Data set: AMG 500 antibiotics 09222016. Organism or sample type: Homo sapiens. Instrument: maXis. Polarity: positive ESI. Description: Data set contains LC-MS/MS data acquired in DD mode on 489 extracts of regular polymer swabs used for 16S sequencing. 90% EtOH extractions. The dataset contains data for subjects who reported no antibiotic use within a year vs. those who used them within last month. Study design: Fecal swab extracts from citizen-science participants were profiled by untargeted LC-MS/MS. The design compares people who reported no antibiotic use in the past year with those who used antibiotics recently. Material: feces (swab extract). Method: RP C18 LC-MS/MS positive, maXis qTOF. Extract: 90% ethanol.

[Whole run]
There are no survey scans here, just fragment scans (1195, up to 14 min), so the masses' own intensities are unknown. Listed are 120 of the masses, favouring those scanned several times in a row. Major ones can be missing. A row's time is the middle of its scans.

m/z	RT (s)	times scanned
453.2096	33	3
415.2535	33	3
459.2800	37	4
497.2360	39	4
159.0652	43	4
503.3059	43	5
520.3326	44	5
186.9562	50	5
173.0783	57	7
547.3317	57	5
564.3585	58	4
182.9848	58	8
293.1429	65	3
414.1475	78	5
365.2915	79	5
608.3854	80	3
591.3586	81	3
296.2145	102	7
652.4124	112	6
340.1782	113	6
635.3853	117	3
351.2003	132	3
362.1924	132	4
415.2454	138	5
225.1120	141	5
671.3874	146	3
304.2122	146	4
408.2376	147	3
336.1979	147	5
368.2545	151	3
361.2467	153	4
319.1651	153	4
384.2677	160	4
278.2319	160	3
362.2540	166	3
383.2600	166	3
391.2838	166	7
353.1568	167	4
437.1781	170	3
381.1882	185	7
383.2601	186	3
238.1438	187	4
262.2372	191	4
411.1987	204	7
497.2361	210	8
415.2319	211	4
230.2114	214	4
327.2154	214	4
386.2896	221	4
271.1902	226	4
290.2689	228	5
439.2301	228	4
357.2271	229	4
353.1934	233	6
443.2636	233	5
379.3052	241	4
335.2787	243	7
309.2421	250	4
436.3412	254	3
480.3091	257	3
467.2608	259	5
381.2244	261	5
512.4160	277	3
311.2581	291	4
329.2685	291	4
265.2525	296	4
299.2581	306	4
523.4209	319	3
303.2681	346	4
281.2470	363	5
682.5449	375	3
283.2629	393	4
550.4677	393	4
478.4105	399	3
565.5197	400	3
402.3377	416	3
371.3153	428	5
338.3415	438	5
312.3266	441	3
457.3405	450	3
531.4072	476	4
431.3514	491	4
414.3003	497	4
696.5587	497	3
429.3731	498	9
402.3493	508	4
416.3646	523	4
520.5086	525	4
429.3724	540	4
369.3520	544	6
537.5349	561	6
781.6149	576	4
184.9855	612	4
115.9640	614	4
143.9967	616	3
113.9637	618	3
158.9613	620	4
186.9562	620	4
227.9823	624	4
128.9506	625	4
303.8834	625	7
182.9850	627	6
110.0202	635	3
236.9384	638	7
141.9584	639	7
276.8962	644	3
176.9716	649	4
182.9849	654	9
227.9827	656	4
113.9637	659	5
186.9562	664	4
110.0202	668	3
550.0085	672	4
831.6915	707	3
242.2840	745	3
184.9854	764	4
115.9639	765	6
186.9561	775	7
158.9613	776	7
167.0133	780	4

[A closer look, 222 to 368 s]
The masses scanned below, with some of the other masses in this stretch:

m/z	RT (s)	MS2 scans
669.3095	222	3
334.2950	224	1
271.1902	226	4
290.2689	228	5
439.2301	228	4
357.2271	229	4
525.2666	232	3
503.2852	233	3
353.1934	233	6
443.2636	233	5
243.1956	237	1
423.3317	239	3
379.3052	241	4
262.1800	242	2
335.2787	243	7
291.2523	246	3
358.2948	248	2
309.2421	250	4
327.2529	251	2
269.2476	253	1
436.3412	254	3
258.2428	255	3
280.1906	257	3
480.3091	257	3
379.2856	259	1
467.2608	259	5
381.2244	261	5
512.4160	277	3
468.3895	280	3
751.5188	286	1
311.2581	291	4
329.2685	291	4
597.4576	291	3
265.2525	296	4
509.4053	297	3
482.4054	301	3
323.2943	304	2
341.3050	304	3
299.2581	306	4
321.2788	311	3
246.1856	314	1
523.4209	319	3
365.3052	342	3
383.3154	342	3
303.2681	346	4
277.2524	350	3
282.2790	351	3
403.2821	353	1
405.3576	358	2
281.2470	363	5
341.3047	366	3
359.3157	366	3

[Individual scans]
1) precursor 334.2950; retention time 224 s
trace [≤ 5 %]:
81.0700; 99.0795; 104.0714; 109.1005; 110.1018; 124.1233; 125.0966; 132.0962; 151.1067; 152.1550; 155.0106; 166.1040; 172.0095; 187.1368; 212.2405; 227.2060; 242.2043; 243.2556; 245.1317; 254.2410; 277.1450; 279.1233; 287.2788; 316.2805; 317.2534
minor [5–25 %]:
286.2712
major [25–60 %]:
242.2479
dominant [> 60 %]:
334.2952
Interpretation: Best ion formula, uncertain: C18H40NO4+. Estimated probability 0.80.
Fragment ions: 81.0700 C6H9+; 99.0795 C6H11O+; 104.0714 C4H10NO2+; 109.1005 C8H13+; 125.0966 C8H13O+; 242.2479 C15H32NO+ (loss of C3H8O3); 334.2952 precursor

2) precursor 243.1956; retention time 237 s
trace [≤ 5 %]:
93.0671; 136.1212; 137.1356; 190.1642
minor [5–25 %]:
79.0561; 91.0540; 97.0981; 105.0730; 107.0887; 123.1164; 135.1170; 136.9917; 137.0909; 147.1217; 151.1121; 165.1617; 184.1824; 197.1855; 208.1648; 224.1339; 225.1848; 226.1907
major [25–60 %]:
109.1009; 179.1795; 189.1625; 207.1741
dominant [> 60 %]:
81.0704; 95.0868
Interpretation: Neutral losses: 2 H2O to 207.1741, CH2O2 + H2O to 179.1795. Low-mass fragments fit 123.1164 C9H15+, 109.1009 C8H13+, 81.0704 C6H9+. No formula scored well. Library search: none.

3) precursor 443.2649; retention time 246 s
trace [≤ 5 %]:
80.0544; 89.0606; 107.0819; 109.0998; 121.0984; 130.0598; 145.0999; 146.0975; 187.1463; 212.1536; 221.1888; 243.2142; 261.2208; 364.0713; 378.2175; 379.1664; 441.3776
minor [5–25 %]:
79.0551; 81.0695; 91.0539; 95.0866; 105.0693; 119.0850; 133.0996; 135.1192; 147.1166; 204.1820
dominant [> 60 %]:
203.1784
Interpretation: Best ion formula, uncertain: C23H39O8+. A better scan would help confirm this. Estimated probability 0.87.
Fragment ions: 79.0551 C6H7+; 81.0695 C6H9+; 89.0606 C4H9O2+; 91.0539 C7H7+; 105.0693 C8H9+; 119.0850 C9H11+; 147.1166 C11H15+; 203.1784 C15H23+

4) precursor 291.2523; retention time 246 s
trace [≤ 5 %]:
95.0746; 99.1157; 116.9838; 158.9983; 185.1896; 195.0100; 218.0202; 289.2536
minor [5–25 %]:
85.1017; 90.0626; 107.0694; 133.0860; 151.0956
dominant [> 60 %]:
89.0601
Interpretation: Ion C16H35O4+, likely [M+H]+ of C16H34O4; structure open. A better scan would help confirm this. Estimated probability 0.91.
Fragment ions: 85.1017 C6H13+; 107.0694 C4H11O3+ (loss of C12H24O); 151.0956 C6H15O4+ (loss of C10H20); 185.1896 C12H25O+ (loss of C4H10O3)
Candidates for C16H34O4 [M+H]+, with the chance of each: 2-[2-(2-decoxyethoxy)ethoxy]ethanol, CCCCCCCCCCOCCOCCOCCO (39%); 2-[2-[2-(3-methylnonoxy)ethoxy]ethoxy]ethanol, CCCCCCC(C)CCOCCOCCOCCO (3%); not listed (58%)

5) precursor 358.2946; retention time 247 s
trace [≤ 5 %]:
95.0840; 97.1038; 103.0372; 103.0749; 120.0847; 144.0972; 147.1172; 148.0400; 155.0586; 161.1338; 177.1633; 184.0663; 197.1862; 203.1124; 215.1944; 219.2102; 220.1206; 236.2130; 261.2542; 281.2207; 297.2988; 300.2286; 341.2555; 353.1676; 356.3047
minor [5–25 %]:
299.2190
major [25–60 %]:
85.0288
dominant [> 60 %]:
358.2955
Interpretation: Best ion formula, uncertain: C20H40NO4+. Estimated probability 0.80. Class: Fatty Acyls.
Fragment ions: 85.0288 C4H5O2+; 177.1633 C13H21+; 358.2955 precursor

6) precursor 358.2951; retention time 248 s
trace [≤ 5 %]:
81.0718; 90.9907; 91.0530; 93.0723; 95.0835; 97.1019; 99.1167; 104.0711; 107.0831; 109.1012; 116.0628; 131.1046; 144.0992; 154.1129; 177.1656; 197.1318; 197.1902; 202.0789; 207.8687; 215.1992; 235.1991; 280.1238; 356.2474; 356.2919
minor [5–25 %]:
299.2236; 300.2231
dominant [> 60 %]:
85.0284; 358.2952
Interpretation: Best ion formula, uncertain: C20H40NO4+. Estimated probability 0.89. Class: Fatty Acyls.
Fragment ions: 85.0284 C4H5O2+; 97.1019 C7H13+; 197.1902 C13H25O+ (loss of C7H15NO3)

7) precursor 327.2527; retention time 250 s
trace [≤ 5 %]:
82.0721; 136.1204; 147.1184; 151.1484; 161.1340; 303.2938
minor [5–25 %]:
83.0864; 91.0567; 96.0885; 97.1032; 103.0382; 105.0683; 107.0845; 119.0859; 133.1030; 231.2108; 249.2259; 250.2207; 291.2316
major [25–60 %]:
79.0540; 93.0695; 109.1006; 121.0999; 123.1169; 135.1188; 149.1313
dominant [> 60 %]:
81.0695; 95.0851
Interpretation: Ion C19H35O4+, likely [M+H]+ of C19H34O4; structure open. Estimated probability 0.81.
Fragment ions: 79.0540 C6H7+; 81.0695 C6H9+; 83.0864 C6H11+; 93.0695 C7H9+; 95.0851 C7H11+; 103.0382 C4H7O3+; 107.0845 C8H11+; 109.1006 C8H13+; 119.0859 C9H11+; 123.1169 C9H15+; 231.2108 C17H27+; 291.2316 C19H31O2+ (loss of 2 H2O)

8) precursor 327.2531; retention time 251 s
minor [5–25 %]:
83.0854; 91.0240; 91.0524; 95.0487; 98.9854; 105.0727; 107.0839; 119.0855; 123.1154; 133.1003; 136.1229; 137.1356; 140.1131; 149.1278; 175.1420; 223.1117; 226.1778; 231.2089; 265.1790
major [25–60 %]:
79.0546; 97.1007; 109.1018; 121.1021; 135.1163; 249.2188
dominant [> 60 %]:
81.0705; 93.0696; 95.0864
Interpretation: Ion C19H35O4+, likely [M+H]+ of C19H34O4; structure open. Estimated probability 0.80.
Fragment ions: 79.0546 C6H7+; 81.0705 C6H9+; 83.0854 C6H11+; 93.0696 C7H9+; 95.0487 C6H7O+; 95.0864 C7H11+; 97.1007 C7H13+; 109.1018 C8H13+; 119.0855 C9H11+; 121.1021 C9H13+; 133.1003 C10H13+; 135.1163 C10H15+ (loss of C9H20O4); 265.1790 C16H25O3+

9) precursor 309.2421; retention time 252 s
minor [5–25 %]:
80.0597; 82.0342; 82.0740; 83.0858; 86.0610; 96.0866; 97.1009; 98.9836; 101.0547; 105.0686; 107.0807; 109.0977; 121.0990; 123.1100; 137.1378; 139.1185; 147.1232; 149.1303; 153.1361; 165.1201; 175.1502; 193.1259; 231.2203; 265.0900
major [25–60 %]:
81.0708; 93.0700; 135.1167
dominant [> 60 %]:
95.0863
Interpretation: Elutes with scan 7, and the two masses fit one molecule, C19H34O4, as [M+H]+ there and [M+H-H2O]+ here. So this ion is probably C19H33O3+.

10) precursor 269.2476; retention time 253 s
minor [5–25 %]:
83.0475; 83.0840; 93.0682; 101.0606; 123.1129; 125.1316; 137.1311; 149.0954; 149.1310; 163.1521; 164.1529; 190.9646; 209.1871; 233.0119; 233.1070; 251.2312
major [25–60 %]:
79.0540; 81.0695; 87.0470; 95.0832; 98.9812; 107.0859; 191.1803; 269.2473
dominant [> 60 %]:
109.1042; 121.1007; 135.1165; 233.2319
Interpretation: The ion is C17H33O2+. A better scan would help confirm this.

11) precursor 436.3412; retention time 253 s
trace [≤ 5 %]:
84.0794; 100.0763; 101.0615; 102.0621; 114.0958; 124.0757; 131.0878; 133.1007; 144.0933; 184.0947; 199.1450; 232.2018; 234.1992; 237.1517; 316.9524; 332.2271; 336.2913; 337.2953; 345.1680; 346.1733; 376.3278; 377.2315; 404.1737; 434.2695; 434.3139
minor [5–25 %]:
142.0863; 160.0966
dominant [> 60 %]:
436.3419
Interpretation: Best ion formula, uncertain: C26H46NO4+. Estimated probability 0.57.
Fragment ions: 100.0763 C5H10NO+; 124.0757 C7H10NO+; 133.1007 C10H13+; 142.0863 C7H12NO2+; 160.0966 C7H14NO3+; 436.3419 precursor

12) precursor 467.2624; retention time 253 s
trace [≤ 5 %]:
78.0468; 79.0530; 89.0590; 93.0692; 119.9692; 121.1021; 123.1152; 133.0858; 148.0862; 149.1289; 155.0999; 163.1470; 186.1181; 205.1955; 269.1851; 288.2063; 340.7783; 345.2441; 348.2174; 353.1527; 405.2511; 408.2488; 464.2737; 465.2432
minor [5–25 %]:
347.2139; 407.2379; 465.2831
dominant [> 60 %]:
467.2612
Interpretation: Best ion formula, uncertain: C23H40NaO8+. A better scan would help confirm this.

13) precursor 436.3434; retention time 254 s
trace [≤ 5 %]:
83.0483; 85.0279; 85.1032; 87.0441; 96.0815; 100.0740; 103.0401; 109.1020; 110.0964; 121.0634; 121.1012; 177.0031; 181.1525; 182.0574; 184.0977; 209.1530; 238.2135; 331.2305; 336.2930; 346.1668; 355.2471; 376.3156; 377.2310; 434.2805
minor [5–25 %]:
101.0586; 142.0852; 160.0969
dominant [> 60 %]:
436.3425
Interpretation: Best ion formula, uncertain: C26H46NO4+. A better scan would help confirm this.

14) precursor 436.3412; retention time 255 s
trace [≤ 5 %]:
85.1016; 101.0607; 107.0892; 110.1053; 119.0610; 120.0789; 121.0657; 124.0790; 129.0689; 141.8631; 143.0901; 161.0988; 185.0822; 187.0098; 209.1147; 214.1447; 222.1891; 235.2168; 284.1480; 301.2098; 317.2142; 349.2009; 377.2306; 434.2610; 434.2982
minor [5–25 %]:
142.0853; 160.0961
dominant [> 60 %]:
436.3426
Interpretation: Best ion formula, uncertain: C26H46NO4+. Estimated probability 0.85.
Fragment ions: 85.1016 C6H13+; 129.0689 C10H9+; 142.0853 C7H12NO2+; 160.0961 C7H14NO3+; 214.1447 C11H20NO3+; 436.3426 precursor

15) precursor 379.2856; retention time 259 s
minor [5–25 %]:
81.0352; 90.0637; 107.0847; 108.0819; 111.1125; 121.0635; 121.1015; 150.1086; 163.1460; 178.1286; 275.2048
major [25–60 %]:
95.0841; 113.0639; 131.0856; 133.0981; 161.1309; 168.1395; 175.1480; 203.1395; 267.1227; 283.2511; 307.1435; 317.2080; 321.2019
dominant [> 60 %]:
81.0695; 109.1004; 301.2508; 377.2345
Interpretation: Best ion formula, uncertain: C23H39O4+. A better scan would help confirm this. Some main peaks are unassigned, so the spectrum may be mixed.

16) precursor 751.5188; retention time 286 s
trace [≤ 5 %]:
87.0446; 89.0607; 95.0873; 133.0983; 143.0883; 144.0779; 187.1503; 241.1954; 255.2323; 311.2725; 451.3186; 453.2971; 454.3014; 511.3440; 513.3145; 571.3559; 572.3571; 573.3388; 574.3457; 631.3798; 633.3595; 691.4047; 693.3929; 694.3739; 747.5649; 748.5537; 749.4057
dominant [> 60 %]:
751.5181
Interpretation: Best ion formula, uncertain: C37H76NaO13+. This ion alone may not settle the call.

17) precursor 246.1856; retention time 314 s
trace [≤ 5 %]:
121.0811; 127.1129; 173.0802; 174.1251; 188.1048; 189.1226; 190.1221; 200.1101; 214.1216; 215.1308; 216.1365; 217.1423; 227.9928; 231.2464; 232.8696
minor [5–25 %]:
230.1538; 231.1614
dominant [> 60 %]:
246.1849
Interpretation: Ranked ion formulas (unconfirmed): C16H24NO+ 0.66. Under C16H24NO+: assigned ions: 230.1538 C15H20NO+, 190.1221 C12H16NO+. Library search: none.

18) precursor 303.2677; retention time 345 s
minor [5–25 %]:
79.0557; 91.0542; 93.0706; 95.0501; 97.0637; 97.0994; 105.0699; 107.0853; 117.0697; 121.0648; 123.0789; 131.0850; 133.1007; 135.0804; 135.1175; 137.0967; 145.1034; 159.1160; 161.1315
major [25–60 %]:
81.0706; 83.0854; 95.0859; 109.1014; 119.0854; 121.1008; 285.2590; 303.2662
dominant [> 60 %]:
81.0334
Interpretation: Low-mass fragments fit 135.0804 C9H11O+, 133.1007 C10H13+, 131.0850 C10H11+, 121.1008 C9H13+, 121.0648 C8H9O+, 119.0854 C9H11+, 117.0697 C9H9+, 109.1014 C8H13+, 107.0853 C8H11+, 105.0699 C8H9+, 95.0859 C7H11+, 91.0542 C7H7+, 83.0854 C6H11+, 81.0334 C5H5O+. No formula scored well. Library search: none.

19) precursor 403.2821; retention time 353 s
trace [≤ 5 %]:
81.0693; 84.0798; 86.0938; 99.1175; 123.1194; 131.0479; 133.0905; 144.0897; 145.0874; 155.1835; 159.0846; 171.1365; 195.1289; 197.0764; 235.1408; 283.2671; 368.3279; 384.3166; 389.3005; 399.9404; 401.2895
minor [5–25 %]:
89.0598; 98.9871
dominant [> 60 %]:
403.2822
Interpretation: Low-mass fragments fit 89.0598 C4H9O2+, 81.0693 C6H9+. Often a marker: 89.0598 (polyethylene glycol unit); isomers are possible. No formula scored well. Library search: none.

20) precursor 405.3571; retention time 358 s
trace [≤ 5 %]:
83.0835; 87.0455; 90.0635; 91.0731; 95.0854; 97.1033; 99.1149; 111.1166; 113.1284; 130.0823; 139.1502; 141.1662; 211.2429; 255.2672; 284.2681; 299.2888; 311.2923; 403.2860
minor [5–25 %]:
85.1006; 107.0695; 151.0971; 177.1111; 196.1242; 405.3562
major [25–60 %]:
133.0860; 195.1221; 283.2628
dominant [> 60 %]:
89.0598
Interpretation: [M+H]+ of C23H48O5; a weak lead is 2-[2-[2-(2-pentadecoxyethoxy)ethoxy]ethoxy]ethanol, CCCCCCCCCCCCCCCOCCOCCOCCOCCO or something close to it. Estimated probability 0.67.
Fragment ions: 85.1006 C6H13+; 107.0695 C4H11O3+; 151.0971 C6H15O4+; 195.1221 C8H19O5+; 405.3562 precursor

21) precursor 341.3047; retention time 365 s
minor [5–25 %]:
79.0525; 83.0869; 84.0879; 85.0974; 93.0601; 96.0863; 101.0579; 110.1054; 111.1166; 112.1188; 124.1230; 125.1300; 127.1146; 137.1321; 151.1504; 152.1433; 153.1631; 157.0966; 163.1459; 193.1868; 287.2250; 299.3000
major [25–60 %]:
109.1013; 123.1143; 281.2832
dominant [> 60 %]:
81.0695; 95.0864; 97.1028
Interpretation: Ion C21H41O3+, likely [M+H]+ of C21H40O3; structure open. A better scan would help confirm this. Estimated probability 0.75.
Fragment ions: 81.0695 C6H9+; 95.0864 C7H11+; 109.1013 C8H13+; 111.1166 C8H15+; 137.1321 C10H17+; 153.1631 C11H21+ (loss of C10H20O3); 281.2832 C19H37O+ (loss of C2H4O2)

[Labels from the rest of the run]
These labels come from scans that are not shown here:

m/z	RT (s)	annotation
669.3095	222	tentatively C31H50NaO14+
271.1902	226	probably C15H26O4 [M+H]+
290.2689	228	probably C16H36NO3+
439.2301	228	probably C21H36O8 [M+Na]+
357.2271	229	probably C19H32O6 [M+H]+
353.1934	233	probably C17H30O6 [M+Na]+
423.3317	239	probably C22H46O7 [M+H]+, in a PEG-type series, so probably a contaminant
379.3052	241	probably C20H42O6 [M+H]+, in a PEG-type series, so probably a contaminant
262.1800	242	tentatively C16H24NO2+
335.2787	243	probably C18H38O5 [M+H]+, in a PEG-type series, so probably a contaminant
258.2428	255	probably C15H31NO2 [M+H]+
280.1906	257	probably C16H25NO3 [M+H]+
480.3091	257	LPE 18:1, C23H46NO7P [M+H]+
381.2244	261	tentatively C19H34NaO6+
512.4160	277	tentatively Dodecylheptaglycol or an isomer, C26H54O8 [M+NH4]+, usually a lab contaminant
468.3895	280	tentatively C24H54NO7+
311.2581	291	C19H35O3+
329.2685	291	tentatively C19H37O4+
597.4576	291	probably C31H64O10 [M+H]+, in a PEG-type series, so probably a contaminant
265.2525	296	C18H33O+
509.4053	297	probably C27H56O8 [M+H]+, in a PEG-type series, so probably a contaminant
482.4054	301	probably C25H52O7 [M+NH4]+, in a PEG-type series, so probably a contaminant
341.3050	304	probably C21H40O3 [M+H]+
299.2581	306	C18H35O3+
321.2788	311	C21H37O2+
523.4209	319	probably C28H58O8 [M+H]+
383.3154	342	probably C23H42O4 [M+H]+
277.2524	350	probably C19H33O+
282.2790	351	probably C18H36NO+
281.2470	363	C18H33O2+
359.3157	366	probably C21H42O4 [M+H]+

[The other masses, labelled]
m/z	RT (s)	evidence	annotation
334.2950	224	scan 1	tentatively C18H40NO4+
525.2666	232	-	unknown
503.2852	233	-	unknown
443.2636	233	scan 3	tentatively C23H39O8+
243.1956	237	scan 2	unknown
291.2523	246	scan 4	probably C16H34O4 [M+H]+, in a PEG-type series, so probably a contaminant
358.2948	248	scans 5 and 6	tentatively C20H40NO4+
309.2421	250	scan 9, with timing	probably [M+H-H2O]+ of the molecule that gives 327.2529 (C19H34O4)
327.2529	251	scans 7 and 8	probably C19H34O4 [M+H]+
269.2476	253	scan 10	probably C17H33O2+
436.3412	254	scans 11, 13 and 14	tentatively C26H46NO4+
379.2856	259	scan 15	tentatively C23H39O4+ (the spectrum may be mixed)
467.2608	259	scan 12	tentatively C23H40NaO8+
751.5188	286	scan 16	tentatively C37H76NaO13+
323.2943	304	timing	probably [M+H-H2O]+ of the molecule that gives 341.3050 (C21H40O3)
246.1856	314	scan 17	unknown
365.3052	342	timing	probably [M+H-H2O]+ of the molecule that gives 383.3154 (C23H42O4)
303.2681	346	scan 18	unknown
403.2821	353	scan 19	unknown
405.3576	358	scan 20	tentatively 2-[2-[2-(2-pentadecoxyethoxy)ethoxy]ethoxy]ethanol or an isomer, C23H48O5 [M+H]+, usually a lab contaminant
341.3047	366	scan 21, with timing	probably [M+H-H2O]+ of the molecule that gives 359.3157 (C21H42O4)

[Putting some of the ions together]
- At 251 s, 2 masses probably come from one molecule, C19H34O4: 327.2529 [M+H]+ and 309.2421 [M+H-H2O]+.
- At 304 s, 2 masses probably come from one molecule, C21H40O3: 341.3050 [M+H]+ and 323.2943 [M+H-H2O]+.
- At 342 s, 2 masses probably come from one molecule, C23H42O4: 383.3154 [M+H]+ and 365.3052 [M+H-H2O]+.
- At 366 s, 2 masses probably come from one molecule, C21H42O4: 359.3157 [M+H]+ and 341.3047 [M+H-H2O]+.